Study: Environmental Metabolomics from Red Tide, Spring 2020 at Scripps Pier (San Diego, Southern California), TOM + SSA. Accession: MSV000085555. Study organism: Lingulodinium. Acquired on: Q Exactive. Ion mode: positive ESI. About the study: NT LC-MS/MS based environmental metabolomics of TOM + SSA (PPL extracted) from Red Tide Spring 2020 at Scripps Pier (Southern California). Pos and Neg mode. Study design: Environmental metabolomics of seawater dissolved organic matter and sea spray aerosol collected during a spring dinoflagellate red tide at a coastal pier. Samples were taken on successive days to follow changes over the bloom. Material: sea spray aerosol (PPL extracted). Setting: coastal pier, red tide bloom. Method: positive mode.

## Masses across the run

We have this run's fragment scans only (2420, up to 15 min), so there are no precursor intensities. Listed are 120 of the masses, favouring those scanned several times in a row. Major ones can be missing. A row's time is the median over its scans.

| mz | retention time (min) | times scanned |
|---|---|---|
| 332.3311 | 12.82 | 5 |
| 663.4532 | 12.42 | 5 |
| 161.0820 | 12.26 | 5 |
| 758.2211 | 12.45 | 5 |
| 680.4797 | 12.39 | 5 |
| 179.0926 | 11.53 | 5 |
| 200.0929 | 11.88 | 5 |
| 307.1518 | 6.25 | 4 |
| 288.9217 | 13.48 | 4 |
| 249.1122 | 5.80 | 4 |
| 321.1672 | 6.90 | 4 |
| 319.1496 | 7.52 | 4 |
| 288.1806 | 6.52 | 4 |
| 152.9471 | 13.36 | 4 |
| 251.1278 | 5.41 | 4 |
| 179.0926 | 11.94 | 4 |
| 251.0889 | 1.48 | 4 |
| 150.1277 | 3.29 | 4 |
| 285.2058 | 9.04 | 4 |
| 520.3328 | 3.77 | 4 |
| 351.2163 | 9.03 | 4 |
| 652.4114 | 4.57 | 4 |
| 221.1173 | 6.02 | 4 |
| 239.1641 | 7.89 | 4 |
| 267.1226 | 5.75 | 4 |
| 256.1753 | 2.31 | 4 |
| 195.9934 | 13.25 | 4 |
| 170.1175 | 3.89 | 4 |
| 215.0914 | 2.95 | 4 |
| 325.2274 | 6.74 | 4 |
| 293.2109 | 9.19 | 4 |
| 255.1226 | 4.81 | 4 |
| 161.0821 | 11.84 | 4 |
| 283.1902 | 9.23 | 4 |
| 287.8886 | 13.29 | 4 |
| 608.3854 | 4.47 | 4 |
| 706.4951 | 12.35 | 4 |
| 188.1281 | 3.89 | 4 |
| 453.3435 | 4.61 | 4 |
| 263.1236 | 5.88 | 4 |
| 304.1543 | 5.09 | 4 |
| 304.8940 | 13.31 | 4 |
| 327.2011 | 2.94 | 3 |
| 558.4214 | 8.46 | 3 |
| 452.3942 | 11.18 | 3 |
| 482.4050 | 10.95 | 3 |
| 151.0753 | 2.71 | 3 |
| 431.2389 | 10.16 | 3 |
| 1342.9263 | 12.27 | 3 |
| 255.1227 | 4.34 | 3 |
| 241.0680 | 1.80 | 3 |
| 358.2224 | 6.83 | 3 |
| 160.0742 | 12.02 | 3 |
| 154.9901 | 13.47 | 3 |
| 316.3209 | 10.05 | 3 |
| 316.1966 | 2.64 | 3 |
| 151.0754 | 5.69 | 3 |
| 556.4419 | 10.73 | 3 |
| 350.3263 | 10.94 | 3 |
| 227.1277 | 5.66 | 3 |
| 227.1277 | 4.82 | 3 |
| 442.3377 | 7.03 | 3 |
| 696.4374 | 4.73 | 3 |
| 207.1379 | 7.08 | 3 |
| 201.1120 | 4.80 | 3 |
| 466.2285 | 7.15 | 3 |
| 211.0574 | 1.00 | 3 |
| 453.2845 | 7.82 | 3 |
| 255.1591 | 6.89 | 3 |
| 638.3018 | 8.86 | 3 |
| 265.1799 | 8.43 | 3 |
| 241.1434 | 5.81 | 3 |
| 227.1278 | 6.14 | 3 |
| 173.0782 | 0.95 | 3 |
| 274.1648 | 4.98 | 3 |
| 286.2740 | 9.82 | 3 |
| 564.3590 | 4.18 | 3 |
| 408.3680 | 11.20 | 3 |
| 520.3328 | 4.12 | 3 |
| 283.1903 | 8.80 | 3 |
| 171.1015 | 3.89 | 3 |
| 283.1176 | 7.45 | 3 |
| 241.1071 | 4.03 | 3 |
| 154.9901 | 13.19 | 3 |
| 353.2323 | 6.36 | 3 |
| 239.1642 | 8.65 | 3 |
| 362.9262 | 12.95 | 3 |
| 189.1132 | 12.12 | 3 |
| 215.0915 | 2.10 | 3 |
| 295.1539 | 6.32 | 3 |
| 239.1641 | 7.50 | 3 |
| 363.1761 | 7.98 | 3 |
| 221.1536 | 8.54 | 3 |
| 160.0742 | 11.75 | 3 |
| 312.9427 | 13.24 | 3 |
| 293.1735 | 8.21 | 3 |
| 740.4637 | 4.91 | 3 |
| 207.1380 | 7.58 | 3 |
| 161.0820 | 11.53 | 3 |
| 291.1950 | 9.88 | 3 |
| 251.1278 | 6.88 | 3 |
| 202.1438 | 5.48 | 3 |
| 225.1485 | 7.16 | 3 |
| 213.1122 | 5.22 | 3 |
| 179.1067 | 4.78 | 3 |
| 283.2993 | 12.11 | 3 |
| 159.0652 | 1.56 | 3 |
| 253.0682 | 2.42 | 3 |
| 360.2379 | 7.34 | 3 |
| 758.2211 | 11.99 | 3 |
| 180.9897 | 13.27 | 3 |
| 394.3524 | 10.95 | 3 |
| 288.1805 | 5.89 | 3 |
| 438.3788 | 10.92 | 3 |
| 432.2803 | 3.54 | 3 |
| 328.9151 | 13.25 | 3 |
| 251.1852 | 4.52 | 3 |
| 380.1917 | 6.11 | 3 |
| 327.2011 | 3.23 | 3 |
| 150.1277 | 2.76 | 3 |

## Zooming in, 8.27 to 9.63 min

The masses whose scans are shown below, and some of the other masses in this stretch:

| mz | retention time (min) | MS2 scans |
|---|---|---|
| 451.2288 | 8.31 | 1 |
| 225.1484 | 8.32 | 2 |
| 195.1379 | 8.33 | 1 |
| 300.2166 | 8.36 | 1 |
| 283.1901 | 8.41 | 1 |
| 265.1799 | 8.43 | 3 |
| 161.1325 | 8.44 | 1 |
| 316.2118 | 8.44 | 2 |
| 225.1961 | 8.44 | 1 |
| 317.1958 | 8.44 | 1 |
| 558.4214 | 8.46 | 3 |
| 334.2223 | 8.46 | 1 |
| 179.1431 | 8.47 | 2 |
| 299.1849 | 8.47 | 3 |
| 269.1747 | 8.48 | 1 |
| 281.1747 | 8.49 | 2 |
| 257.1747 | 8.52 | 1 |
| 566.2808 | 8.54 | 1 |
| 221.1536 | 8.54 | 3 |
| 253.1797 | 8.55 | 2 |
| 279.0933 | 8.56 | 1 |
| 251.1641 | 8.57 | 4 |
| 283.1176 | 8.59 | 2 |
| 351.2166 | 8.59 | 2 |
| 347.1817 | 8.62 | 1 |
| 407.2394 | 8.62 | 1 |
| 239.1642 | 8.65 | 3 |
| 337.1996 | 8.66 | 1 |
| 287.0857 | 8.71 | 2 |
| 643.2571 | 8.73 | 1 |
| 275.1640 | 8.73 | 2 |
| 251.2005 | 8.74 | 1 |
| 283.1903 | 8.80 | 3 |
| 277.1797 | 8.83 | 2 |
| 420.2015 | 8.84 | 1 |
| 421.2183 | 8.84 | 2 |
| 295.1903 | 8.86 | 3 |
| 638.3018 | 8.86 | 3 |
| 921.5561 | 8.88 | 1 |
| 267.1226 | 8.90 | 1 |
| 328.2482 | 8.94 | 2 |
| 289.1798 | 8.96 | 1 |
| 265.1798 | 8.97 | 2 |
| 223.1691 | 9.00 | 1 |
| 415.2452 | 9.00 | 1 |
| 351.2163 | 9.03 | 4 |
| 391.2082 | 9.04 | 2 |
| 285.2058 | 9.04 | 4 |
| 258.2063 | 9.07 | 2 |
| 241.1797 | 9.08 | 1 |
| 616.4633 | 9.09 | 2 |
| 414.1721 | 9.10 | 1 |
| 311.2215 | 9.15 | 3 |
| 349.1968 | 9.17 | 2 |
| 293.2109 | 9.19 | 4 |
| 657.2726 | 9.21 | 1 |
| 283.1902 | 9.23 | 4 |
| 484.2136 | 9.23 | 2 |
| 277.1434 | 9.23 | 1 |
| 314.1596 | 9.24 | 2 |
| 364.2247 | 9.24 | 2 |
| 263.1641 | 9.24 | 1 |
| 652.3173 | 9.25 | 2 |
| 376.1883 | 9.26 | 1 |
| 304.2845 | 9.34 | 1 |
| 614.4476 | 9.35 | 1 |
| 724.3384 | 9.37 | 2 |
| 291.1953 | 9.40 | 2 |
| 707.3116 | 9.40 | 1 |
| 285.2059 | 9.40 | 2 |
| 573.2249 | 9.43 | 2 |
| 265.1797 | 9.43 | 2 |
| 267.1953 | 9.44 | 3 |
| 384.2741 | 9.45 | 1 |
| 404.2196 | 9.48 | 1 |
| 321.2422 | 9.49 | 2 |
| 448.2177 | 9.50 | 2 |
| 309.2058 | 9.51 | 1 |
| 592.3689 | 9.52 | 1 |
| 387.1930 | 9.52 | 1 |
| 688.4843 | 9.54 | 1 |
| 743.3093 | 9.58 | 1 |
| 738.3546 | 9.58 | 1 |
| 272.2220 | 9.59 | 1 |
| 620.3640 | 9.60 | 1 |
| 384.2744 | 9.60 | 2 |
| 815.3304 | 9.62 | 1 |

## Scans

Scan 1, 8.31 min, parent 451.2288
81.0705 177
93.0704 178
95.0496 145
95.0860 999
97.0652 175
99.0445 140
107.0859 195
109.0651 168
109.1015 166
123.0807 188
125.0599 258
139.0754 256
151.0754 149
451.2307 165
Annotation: Small ions: 125.0599 C7H9O2+, 107.0859 C8H11+, 95.0860 C7H11+, 93.0704 C7H9+, 81.0705 C6H9+. Ranked ion formulas (unconfirmed): C19H35N2O10+ 0.43.

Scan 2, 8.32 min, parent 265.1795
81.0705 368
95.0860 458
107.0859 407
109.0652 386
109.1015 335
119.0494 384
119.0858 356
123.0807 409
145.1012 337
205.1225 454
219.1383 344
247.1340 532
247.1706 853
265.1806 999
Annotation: Composition C16H25O3+; not identified further.

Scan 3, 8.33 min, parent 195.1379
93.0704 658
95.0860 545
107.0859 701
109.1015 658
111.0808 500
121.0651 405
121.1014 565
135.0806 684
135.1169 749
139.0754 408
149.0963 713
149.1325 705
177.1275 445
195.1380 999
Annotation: Losses from the precursor: H2O to 177.1275, CH2O2 to 149.1325, C4H8 to 139.0754, C2H4O2 to 135.1169. Composition C12H19O2+; not identified further. A better scan would help confirm this.

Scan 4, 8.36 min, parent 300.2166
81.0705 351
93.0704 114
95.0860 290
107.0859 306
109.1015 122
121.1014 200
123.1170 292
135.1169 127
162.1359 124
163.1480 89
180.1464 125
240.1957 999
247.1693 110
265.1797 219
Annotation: Composition C16H30NO4+; not identified further.

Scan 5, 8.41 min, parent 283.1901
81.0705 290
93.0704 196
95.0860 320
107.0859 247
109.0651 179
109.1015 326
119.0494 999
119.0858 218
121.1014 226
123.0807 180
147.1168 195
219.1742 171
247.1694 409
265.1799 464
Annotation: Ion C16H27O4+, likely [M+H]+ of C16H26O4; structure open.

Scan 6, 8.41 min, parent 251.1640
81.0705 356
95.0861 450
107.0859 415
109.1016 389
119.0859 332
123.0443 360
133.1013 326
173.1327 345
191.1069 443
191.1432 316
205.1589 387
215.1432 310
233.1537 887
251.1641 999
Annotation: Ion C15H23O3+, likely [M+H]+ of C15H22O3; structure open.

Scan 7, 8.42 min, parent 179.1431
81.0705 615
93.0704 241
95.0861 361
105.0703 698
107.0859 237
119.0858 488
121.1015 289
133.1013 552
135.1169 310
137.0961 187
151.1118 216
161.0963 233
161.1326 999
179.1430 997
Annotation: Composition C12H19O+; not identified further.

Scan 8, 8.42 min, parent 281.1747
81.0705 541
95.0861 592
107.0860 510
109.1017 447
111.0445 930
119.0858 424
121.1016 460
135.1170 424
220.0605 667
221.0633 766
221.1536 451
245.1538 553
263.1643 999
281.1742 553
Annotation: Composition C16H25O4+; not identified further.

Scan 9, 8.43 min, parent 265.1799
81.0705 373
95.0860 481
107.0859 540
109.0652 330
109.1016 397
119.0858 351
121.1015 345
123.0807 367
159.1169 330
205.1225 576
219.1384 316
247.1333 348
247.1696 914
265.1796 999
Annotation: Comes out with scan 5, and together they fit one molecule, C16H26O4, as [M+H]+ there and [M+H-H2O]+ here. So this ion is probably C16H25O3+.

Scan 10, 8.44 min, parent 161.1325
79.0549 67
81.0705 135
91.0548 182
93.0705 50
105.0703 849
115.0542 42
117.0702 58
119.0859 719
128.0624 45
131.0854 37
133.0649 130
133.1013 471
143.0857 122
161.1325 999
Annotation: Composition C12H17+; not identified further.

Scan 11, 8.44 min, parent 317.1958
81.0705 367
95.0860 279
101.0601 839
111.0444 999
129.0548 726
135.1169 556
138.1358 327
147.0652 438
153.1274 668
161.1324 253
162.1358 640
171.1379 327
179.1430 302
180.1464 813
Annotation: Losses from the precursor: C6H10O4 to 171.1379. Ion C16H29O6+, likely [M+H]+ of C16H28O6; structure open.

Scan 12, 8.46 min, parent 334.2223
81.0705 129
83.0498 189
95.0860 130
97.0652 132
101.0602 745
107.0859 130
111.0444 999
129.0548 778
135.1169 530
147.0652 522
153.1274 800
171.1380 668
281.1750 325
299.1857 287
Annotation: Elutes with scan 11, and the two masses fit one molecule, C16H28O6, as [M+H]+ there and [M+NH4]+ here. The ion is then C16H32NO6+.
Structure candidates for C16H28O6 [M+NH4]+, most likely first: 17% O=C(O)CCCCCCCCCOC(=O)CCCCC(=O)O (in silico); 83% not listed

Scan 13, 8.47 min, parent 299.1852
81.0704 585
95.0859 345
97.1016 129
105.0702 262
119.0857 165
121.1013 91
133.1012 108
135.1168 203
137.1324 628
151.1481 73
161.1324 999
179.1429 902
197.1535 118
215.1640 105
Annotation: Appears at about the same time as scan 11, and the two masses fit one molecule, C16H28O6, as [M+H]+ there and [M+H-H2O]+ here. So this ion is probably C16H27O5+.

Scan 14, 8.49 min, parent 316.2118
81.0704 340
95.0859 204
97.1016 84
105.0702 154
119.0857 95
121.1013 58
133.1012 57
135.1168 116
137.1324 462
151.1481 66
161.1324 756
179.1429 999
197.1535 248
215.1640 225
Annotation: Composition C16H30NO5+; not identified further.

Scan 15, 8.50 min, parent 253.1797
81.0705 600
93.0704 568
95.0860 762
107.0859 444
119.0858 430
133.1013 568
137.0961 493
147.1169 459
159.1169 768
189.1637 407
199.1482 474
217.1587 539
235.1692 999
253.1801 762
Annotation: Composition C15H25O3+; not identified further.

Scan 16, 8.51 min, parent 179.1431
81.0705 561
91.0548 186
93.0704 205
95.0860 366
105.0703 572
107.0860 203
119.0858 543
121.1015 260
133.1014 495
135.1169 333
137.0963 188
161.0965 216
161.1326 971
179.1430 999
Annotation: Composition C12H19O+; not identified further.

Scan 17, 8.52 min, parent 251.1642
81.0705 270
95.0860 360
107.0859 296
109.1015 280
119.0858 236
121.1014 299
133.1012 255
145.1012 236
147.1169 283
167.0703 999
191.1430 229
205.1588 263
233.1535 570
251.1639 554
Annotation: Composition C15H23O3+; not identified further.

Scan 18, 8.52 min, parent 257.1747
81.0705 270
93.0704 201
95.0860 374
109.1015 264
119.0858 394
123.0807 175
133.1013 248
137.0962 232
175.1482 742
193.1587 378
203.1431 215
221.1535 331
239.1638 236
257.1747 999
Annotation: Losses from the precursor: H2O to 239.1638, 2 H2O to 221.1535, 3 H2O to 203.1431, CH2O2 + H2O to 193.1587. Tentatively the lipid FA 14:2;O2 (C14H24O4, [M+H]+).

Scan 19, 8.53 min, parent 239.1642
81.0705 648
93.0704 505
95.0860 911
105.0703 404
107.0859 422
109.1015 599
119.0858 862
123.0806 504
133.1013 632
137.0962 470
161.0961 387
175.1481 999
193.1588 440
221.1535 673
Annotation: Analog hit: 5-hydroxyculmorin | CC1(C)C(O)CCC2(C)C3C(O)CC2(C)C(O)C31 | [M+H-H2O]+ | delta +1.9793 | +O -CH2. (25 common, 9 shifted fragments) That gives C14H23O3+. The scaffold is a hypothesis.

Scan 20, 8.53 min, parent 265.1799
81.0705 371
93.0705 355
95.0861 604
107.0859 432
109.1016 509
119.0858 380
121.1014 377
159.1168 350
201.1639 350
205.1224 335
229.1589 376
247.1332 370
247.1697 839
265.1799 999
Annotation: Comes out with scan 5, and the two masses fit one molecule, C16H26O4, as [M+H]+ there and [M+H-H2O]+ here. The ion is then C16H25O3+.

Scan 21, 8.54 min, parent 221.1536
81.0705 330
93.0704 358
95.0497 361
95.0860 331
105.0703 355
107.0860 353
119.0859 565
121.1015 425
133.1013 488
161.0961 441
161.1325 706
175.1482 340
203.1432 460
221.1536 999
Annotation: Comes out with scan 18, and the two masses fit one molecule, C14H24O4, as [M+H]+ there and [M+H-2H2O]+ here. The ion is then C14H21O2+.

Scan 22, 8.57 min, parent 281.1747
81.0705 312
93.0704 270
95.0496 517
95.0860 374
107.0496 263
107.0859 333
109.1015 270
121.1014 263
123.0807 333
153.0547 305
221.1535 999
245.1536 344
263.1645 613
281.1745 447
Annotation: Composition C16H25O4+; not identified further.

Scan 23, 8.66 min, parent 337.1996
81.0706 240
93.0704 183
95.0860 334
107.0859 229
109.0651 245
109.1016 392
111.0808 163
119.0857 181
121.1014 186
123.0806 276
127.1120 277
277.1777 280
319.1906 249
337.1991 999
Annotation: Losses from the precursor: H2O to 319.1906. Small ions: 127.1120 C8H15O+, 109.1016 C8H13+, 109.0651 C7H9O+, 95.0860 C7H11+, 81.0706 C6H9+.

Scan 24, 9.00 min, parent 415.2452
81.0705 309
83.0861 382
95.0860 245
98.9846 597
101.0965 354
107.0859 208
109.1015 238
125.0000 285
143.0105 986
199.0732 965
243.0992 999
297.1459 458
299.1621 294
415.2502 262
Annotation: Tentatively bis(2-butoxyethyl) 2-(3-hydroxybutoxy)ethyl phosphate, CCCCOCCOP(=O)(OCCOCCCC)OCCOCCC(C)O (C18H39O8P, [M+H]+). Likely class: Organic phosphoric acids and derivatives.
Structure candidates for C18H39O8P [M+H]+, most likely first: 56% bis(2-butoxyethyl) 2-(3-hydroxybutoxy)ethyl phosphate, CCCCOCCOP(=O)(OCCOCCCC)OCCOCCC(C)O; 10% bis(2-butoxyethyl) 2-(4-hydroxybutoxy)ethyl phosphate, CCCCOCCOP(=O)(OCCOCCCC)OCCOCCCCO; 5% bis(2-butoxyethyl) 2-(1-hydroxybutoxy)ethyl phosphate, CCCCOCCOP(=O)(OCCOCCCC)OCCOC(O)CCC; 4% bis(2-butoxyethyl) 2-(2-hydroxybutoxy)ethyl phosphate, CCCCOCCOP(=O)(OCCOCCCC)OCCOCC(O)CC (in silico); 25% not listed

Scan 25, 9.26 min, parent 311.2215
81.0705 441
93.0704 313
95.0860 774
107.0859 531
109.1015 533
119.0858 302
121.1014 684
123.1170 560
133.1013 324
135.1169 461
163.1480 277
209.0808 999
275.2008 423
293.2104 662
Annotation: Losses from the precursor: 2 H2O to 275.2008. Composition C18H31O4+; not identified further.

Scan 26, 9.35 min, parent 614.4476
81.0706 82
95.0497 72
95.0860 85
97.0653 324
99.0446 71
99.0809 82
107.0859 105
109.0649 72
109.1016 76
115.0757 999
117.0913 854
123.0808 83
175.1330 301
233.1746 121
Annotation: Ion C30H64NO11+, likely [M+NH4]+ of C30H60O11; structure open. Likely class: Organooxygen compounds.
Structure candidates for C30H60O11 [M+NH4]+, most likely first: 14% CC(O)COC(C)COC(C)COC(C)COC(C)COC(C)COC(C)COC(C)COC(C)COCC1CO1 (in silico); 3% CC(CO)OCC(C)OCC(C)OCC(C)OCC(C)OCC(C)OCC(C)OCC(C)OCC(C)OCC1CO1 (in silico); 83% not listed

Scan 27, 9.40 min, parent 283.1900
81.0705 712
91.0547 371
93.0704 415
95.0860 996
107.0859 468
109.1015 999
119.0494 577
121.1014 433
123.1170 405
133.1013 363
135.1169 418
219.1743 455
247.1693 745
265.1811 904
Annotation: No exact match. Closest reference: alprostadil, CCCCCC(O)C=CC1C(O)CC(=O)C1CCCCCCC(=O)O ([M+H-H2O]+ 337.2373), shifted by -54.0470 (-C4H6). 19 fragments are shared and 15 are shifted. That gives C16H27O4+. The link is tentative.

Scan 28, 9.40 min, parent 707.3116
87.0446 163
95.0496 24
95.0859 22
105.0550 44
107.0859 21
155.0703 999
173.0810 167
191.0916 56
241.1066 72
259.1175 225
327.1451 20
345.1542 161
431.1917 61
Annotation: Ion C32H51O17+, likely [M+H]+ of C32H50O17; structure open. Likely class: Carboxylic acids and derivatives.
Structure candidates for C32H50O17 [M+H]+, most likely first: 21% CC(O)CC(=O)OC(C)CC(=O)OC(C)CC(=O)OC(C)CC(=O)OC(C)CC(=O)OC(C)CC(=O)OC(C)CC(=O)OC(C)CC(=O)O (in silico); 5% CCC(O)C(=O)OC(CC)C(=O)OC(CC)C(=O)OC(CC)C(=O)OC(CC)C(=O)OC(CC)C(=O)OC(CC)C(=O)OC(CC)C(=O)O; 74% not listed

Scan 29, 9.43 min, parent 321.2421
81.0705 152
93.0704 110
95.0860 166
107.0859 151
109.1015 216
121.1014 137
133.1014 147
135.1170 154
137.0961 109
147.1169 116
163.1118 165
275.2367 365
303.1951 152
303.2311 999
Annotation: Losses from the precursor: CH2O2 to 275.2367. Ion C20H33O3+, likely [M+H]+ of C20H32O3; structure open.
Structure candidates for C20H32O3 [M+H]+, most likely first: 40% 12,15-Epoxy-13,14-dimethyloctadeca-12,14,16-trienoic acid, CC=Cc1oc(CCCCCCCCCCC(=O)O)c(C)c1C; 6% 6-Oxocativic acid, CC1=CC(=O)C2C(C)(C)CCCC2(C)C1CCC(C)CC(=O)O; 54% not listed

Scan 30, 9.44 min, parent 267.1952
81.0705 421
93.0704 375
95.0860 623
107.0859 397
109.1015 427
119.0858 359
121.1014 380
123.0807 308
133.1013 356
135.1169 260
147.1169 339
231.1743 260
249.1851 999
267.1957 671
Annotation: Composition C16H27O3+; not identified further.

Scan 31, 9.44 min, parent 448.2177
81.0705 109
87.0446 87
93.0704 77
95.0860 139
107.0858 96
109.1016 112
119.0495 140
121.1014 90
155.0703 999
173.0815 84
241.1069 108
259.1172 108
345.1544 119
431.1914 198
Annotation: Ion C20H34NO10+, likely [M+NH4]+ of C20H30O10; structure open.
Structure candidates for C20H30O10 [M+NH4]+, most likely first: 43% CC1CC(=O)OC(C)CC(=O)OC(C)CC(=O)OC(C)CC(=O)OC(C)CC(=O)O1; 57% not listed

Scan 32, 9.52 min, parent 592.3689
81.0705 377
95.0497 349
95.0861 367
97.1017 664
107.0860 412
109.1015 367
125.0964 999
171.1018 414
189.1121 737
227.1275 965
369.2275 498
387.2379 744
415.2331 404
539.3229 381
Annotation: Ion C29H54NO11+, likely [M+NH4]+ of C29H50O11; structure open.

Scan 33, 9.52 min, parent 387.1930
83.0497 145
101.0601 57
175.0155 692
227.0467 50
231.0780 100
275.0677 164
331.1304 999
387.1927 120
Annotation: Composition C21H32KO4+; not identified further. This ion alone may not settle the call.

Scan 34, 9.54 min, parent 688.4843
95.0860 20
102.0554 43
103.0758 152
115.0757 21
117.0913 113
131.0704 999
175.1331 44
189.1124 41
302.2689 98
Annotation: Ion C33H70NO13+, likely [M+NH4]+ of C33H66O13; structure open.
Structure candidates for C33H66O13 [M+NH4]+, most likely first: 12% CC(O)COC(C)COC(C)COC(C)COC(C)COC(C)COC(C)COC(C)COC(C)COC(C)COC(C)C(=O)O (in silico); 6% CC(O)COC(C)COC(C)COC(C)COC(C)COC(C)COC(C)COC(C)COC(C)COC(C)COCCC(=O)O; 82% not listed

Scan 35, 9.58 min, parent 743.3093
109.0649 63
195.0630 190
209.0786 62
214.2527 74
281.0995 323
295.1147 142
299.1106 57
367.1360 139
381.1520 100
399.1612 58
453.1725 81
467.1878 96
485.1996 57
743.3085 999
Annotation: Ion C33H52NaO17+, likely [M+Na]+ of C33H52O17; structure open. Likely class: Carboxylic acids and derivatives.
Structure candidates for C33H52O17 [M+Na]+, most likely first: 16% COC(=O)CC(C)OC(=O)CC(C)OC(=O)CC(C)OC(=O)CC(C)OC(=O)CC(C)OC(=O)CC(C)OC(=O)CC(C)OC(=O)CC(C)O (in silico); 84% not listed

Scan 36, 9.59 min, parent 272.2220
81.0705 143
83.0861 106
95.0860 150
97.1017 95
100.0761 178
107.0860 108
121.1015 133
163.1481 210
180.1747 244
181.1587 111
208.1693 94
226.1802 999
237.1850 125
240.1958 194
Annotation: Composition C15H30NO3+; not identified further.

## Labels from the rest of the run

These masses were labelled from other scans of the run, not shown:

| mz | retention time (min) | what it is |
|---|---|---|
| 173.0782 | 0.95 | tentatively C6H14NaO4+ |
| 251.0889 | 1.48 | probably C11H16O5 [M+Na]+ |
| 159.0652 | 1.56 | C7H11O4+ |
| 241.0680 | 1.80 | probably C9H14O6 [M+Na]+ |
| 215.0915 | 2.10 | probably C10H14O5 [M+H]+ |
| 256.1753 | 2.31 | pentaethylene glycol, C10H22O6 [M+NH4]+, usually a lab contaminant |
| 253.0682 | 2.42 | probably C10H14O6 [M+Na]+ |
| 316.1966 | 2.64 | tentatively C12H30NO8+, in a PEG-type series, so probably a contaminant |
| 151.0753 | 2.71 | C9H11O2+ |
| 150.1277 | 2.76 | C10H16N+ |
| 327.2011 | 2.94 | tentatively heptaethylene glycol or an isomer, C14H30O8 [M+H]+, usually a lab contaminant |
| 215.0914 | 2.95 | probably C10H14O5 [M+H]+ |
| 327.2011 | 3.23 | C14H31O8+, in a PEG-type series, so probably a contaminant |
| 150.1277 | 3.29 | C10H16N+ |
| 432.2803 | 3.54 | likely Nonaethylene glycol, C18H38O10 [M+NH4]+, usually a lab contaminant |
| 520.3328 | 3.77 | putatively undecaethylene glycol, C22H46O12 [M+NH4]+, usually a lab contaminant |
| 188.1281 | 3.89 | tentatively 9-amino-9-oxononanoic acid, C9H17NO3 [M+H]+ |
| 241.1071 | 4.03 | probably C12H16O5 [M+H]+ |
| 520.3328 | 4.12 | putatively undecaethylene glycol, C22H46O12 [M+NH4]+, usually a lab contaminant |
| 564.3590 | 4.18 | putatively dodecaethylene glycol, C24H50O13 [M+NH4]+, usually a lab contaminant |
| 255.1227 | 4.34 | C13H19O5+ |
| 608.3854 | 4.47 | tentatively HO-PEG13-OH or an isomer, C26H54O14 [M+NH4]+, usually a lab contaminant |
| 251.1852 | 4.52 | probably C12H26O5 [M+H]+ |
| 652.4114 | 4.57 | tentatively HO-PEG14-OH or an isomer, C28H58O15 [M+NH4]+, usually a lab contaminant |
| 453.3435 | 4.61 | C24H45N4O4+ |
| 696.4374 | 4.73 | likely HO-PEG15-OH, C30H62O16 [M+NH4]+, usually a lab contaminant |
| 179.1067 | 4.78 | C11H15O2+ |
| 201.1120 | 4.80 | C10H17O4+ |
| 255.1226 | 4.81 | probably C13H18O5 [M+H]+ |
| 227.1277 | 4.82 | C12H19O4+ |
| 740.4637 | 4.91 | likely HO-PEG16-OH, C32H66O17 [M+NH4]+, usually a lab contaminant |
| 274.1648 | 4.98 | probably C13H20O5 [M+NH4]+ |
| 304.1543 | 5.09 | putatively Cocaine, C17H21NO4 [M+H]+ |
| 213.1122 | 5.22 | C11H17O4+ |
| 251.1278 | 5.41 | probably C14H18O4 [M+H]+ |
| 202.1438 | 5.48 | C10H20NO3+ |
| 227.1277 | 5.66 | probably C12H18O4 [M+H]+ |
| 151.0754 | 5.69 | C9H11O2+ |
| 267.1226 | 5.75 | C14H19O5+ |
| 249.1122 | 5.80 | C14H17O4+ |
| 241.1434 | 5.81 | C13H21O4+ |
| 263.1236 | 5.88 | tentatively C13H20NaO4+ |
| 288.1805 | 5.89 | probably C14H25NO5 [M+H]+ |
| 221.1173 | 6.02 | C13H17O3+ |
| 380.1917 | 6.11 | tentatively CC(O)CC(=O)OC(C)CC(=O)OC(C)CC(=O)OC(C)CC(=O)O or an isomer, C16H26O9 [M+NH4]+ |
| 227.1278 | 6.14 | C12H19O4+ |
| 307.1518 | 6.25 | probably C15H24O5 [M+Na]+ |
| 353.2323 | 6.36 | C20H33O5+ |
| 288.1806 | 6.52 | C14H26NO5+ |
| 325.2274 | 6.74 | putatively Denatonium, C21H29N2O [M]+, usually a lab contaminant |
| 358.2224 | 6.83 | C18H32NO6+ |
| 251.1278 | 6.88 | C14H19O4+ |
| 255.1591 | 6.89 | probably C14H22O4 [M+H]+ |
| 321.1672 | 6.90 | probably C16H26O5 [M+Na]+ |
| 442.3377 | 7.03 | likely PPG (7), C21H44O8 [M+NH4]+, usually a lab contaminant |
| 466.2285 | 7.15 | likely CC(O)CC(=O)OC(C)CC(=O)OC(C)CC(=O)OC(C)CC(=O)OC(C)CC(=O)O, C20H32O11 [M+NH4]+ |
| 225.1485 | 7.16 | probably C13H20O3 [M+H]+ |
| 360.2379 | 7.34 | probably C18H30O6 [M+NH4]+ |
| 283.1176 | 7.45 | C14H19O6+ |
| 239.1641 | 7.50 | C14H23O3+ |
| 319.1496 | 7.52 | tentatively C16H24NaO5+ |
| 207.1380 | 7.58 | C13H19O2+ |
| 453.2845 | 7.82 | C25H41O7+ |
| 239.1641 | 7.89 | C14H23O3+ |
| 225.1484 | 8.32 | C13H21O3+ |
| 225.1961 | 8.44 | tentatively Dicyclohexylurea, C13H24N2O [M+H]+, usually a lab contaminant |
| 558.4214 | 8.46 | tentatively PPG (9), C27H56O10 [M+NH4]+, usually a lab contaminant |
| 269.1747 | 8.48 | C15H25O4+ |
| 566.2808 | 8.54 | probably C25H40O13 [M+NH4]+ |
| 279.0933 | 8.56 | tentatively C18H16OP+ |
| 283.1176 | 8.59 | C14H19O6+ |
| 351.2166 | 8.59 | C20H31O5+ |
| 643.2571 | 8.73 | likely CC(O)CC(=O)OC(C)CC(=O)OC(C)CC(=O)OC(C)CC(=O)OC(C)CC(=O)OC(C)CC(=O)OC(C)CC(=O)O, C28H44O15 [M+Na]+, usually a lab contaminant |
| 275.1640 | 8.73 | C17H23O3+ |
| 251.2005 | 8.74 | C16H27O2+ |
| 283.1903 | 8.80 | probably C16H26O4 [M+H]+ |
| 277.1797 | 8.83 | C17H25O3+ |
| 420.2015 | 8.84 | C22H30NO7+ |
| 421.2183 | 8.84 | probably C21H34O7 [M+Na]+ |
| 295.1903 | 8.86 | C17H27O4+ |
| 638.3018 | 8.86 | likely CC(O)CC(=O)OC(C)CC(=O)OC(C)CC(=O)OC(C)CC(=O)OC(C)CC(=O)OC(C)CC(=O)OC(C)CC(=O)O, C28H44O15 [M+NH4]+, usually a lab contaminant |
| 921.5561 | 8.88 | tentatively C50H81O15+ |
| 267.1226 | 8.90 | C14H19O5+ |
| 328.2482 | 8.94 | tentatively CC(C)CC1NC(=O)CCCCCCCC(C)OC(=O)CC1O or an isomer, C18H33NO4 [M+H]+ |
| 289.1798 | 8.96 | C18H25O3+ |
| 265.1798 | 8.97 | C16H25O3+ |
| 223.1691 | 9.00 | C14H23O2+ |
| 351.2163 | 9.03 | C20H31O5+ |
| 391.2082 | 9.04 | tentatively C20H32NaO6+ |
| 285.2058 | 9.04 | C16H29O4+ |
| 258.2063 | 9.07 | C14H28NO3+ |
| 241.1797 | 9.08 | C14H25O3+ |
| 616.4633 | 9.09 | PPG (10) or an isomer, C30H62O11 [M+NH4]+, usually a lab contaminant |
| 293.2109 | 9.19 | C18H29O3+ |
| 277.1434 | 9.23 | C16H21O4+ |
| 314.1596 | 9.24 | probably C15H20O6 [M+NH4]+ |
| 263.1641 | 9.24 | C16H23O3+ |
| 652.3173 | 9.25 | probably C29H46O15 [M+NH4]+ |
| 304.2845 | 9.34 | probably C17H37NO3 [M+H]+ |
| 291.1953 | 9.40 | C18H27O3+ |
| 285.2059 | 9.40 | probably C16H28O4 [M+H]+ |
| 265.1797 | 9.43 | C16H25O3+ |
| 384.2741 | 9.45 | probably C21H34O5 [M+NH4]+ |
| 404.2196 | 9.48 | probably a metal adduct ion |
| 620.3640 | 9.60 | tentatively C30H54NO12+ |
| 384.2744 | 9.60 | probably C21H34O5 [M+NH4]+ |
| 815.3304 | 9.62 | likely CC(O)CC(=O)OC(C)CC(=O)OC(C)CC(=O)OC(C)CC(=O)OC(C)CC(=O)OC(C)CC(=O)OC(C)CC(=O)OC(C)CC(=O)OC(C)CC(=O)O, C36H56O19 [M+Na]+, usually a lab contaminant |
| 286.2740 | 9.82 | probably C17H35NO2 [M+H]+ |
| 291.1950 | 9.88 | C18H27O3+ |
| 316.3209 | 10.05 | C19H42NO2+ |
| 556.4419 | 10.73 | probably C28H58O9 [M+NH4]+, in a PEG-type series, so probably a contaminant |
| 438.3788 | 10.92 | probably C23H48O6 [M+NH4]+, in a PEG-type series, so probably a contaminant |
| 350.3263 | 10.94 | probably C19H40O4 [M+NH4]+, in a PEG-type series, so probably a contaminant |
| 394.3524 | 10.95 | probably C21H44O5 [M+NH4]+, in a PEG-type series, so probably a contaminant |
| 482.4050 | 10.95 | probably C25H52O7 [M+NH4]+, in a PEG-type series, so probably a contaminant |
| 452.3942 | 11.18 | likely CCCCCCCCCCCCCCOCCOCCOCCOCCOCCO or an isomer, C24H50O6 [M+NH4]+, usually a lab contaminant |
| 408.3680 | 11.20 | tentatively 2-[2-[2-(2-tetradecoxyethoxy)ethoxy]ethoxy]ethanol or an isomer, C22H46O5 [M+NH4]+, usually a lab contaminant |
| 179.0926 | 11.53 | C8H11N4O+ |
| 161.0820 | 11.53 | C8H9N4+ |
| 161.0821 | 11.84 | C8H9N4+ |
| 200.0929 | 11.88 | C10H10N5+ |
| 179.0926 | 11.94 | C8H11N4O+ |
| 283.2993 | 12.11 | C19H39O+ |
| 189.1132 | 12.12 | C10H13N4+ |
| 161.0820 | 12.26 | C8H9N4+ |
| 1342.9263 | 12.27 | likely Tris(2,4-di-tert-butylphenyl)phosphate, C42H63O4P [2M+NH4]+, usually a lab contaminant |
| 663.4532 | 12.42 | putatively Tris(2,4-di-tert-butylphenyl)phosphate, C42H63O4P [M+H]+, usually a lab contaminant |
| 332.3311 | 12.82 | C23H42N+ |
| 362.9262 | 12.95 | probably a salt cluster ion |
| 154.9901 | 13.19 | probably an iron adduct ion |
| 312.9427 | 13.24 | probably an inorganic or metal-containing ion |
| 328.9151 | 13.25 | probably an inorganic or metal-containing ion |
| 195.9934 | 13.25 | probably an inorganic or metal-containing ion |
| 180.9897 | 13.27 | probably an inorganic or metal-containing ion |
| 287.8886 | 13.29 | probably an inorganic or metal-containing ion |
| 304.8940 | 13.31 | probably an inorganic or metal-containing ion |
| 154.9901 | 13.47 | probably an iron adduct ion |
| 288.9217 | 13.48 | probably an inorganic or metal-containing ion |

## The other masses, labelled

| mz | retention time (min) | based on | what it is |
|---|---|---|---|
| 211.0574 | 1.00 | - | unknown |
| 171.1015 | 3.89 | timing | probably [M+H-NH3]+ of the molecule that gives 188.1281 (tentatively 9-amino-9-oxononanoic acid) |
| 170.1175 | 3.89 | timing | probably [M+H-H2O]+ of the molecule that gives 188.1281 (tentatively 9-amino-9-oxononanoic acid) |
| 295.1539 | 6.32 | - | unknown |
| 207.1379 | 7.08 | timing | probably [M+H-H2O]+ of the molecule that gives 225.1485 (C13H20O3) |
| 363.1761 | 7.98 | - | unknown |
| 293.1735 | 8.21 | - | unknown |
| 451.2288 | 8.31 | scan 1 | unknown |
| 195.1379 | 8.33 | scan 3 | probably C12H19O2+ |
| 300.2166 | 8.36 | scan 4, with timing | probably [M+NH4]+ of the molecule that gives 283.1901 (C16H26O4) |
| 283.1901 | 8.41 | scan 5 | probably C16H26O4 [M+H]+ |
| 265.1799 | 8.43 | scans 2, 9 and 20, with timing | probably [M+H-H2O]+ of the molecule that gives 283.1901 (C16H26O4) |
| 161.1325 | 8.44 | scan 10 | C12H17+ |
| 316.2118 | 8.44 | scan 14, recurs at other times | C16H30NO5+ (perhaps background, or a peak's tail) |
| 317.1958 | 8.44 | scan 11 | probably C16H28O6 [M+H]+ |
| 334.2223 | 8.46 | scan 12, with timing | probably [M+NH4]+ of the molecule that gives 317.1958 (C16H28O6) |
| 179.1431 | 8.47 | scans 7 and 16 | C12H19O+ |
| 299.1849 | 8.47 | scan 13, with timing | probably [M+H-H2O]+ of the molecule that gives 317.1958 (C16H28O6) |
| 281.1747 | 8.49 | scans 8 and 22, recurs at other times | C16H25O4+ (perhaps background, or a peak's tail) |
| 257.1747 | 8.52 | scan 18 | tentatively FA 14:2;O2, C14H24O4 [M+H]+ |
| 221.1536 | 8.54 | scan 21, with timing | probably [M+H-2H2O]+ of the molecule that gives 257.1747 (tentatively FA 14:2;O2) |
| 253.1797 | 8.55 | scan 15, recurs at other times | C15H25O3+ (perhaps background, or a peak's tail) |
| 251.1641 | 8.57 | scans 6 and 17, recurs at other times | probably C15H22O3 [M+H]+ (perhaps background, or a peak's tail) |
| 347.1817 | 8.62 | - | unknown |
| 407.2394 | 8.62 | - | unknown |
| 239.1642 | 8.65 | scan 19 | C14H23O3+ |
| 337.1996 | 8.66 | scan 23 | unknown |
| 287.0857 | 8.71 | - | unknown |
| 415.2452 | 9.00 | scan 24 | tentatively bis(2-butoxyethyl) 2-(3-hydroxybutoxy)ethyl phosphate, C18H39O8P [M+H]+, usually a lab contaminant |
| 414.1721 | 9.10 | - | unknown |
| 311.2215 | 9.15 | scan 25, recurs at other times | C18H31O4+ (perhaps background, or a peak's tail) |
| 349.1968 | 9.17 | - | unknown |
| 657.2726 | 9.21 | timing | probably [M+Na]+ of the molecule that gives 652.3173 (C29H46O15) |
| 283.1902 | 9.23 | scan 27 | C16H27O4+ |
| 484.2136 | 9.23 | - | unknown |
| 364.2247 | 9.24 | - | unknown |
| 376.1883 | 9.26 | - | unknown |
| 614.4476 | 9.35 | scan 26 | probably C30H60O11 [M+NH4]+ |
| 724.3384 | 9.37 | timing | probably [M+NH4]+ of the molecule that gives 707.3116 (C32H50O17) |
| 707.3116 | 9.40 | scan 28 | probably C32H50O17 [M+H]+ |
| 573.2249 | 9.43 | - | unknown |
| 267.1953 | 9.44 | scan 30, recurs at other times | C16H27O3+ (perhaps background, or a peak's tail) |
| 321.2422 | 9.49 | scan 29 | probably C20H32O3 [M+H]+ |
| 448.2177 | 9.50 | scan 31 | probably C20H30O10 [M+NH4]+ |
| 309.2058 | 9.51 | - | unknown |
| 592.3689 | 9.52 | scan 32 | probably C29H50O11 [M+NH4]+ |
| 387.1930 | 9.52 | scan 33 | probably C21H32KO4+ |
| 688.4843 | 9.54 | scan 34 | probably C33H66O13 [M+NH4]+ |
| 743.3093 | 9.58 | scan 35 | probably C33H52O17 [M+Na]+ |
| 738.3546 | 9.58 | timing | probably [M+NH4]+ of the molecule that gives 743.3093 (C33H52O17) |
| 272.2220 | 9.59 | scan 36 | C15H30NO3+ |
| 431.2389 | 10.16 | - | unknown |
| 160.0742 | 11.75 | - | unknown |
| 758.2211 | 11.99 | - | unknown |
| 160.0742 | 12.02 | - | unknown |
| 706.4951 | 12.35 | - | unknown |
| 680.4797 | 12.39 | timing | probably [M+NH4]+ of the molecule that gives 663.4532 (putatively Tris(2,4-di-tert-butylphenyl)phosphate), usually a lab contaminant |
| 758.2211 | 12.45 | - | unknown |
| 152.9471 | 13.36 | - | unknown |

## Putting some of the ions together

- At 3.89 min, 3 masses probably come from one molecule, tentatively 9-amino-9-oxononanoic acid (C9H17NO3): 188.1281 [M+H]+, 170.1175 [M+H-H2O]+ and 171.1015 [M+H-NH3]+.
- At 7.16 min, 2 masses probably come from one molecule, C13H20O3: 225.1485 [M+H]+ and 207.1379 [M+H-H2O]+.
- At 8.41 min, 3 masses probably come from one molecule, C16H26O4: 283.1901 [M+H]+, 300.2166 [M+NH4]+ and 265.1799 [M+H-H2O]+.
- At 8.44 min, 3 masses probably come from one molecule, C16H28O6: 317.1958 [M+H]+, 334.2223 [M+NH4]+ and 299.1849 [M+H-H2O]+.
- At 8.52 min, 2 masses probably come from one molecule, tentatively FA 14:2;O2 (C14H24O4): 257.1747 [M+H]+ and 221.1536 [M+H-2H2O]+.
- At 9.25 min, 2 masses probably come from one molecule, C29H46O15: 652.3173 [M+NH4]+ and 657.2726 [M+Na]+.
- At 9.40 min, 2 masses probably come from one molecule, C32H50O17: 707.3116 [M+H]+ and 724.3384 [M+NH4]+.
- At 9.58 min, 2 masses probably come from one molecule, C33H52O17: 743.3093 [M+Na]+ and 738.3546 [M+NH4]+.
- At 12.42 min, 2 masses probably come from one molecule, putatively Tris(2,4-di-tert-butylphenyl)phosphate (C42H63O4P), usually a lab contaminant: 663.4532 [M+H]+ and 680.4797 [M+NH4]+.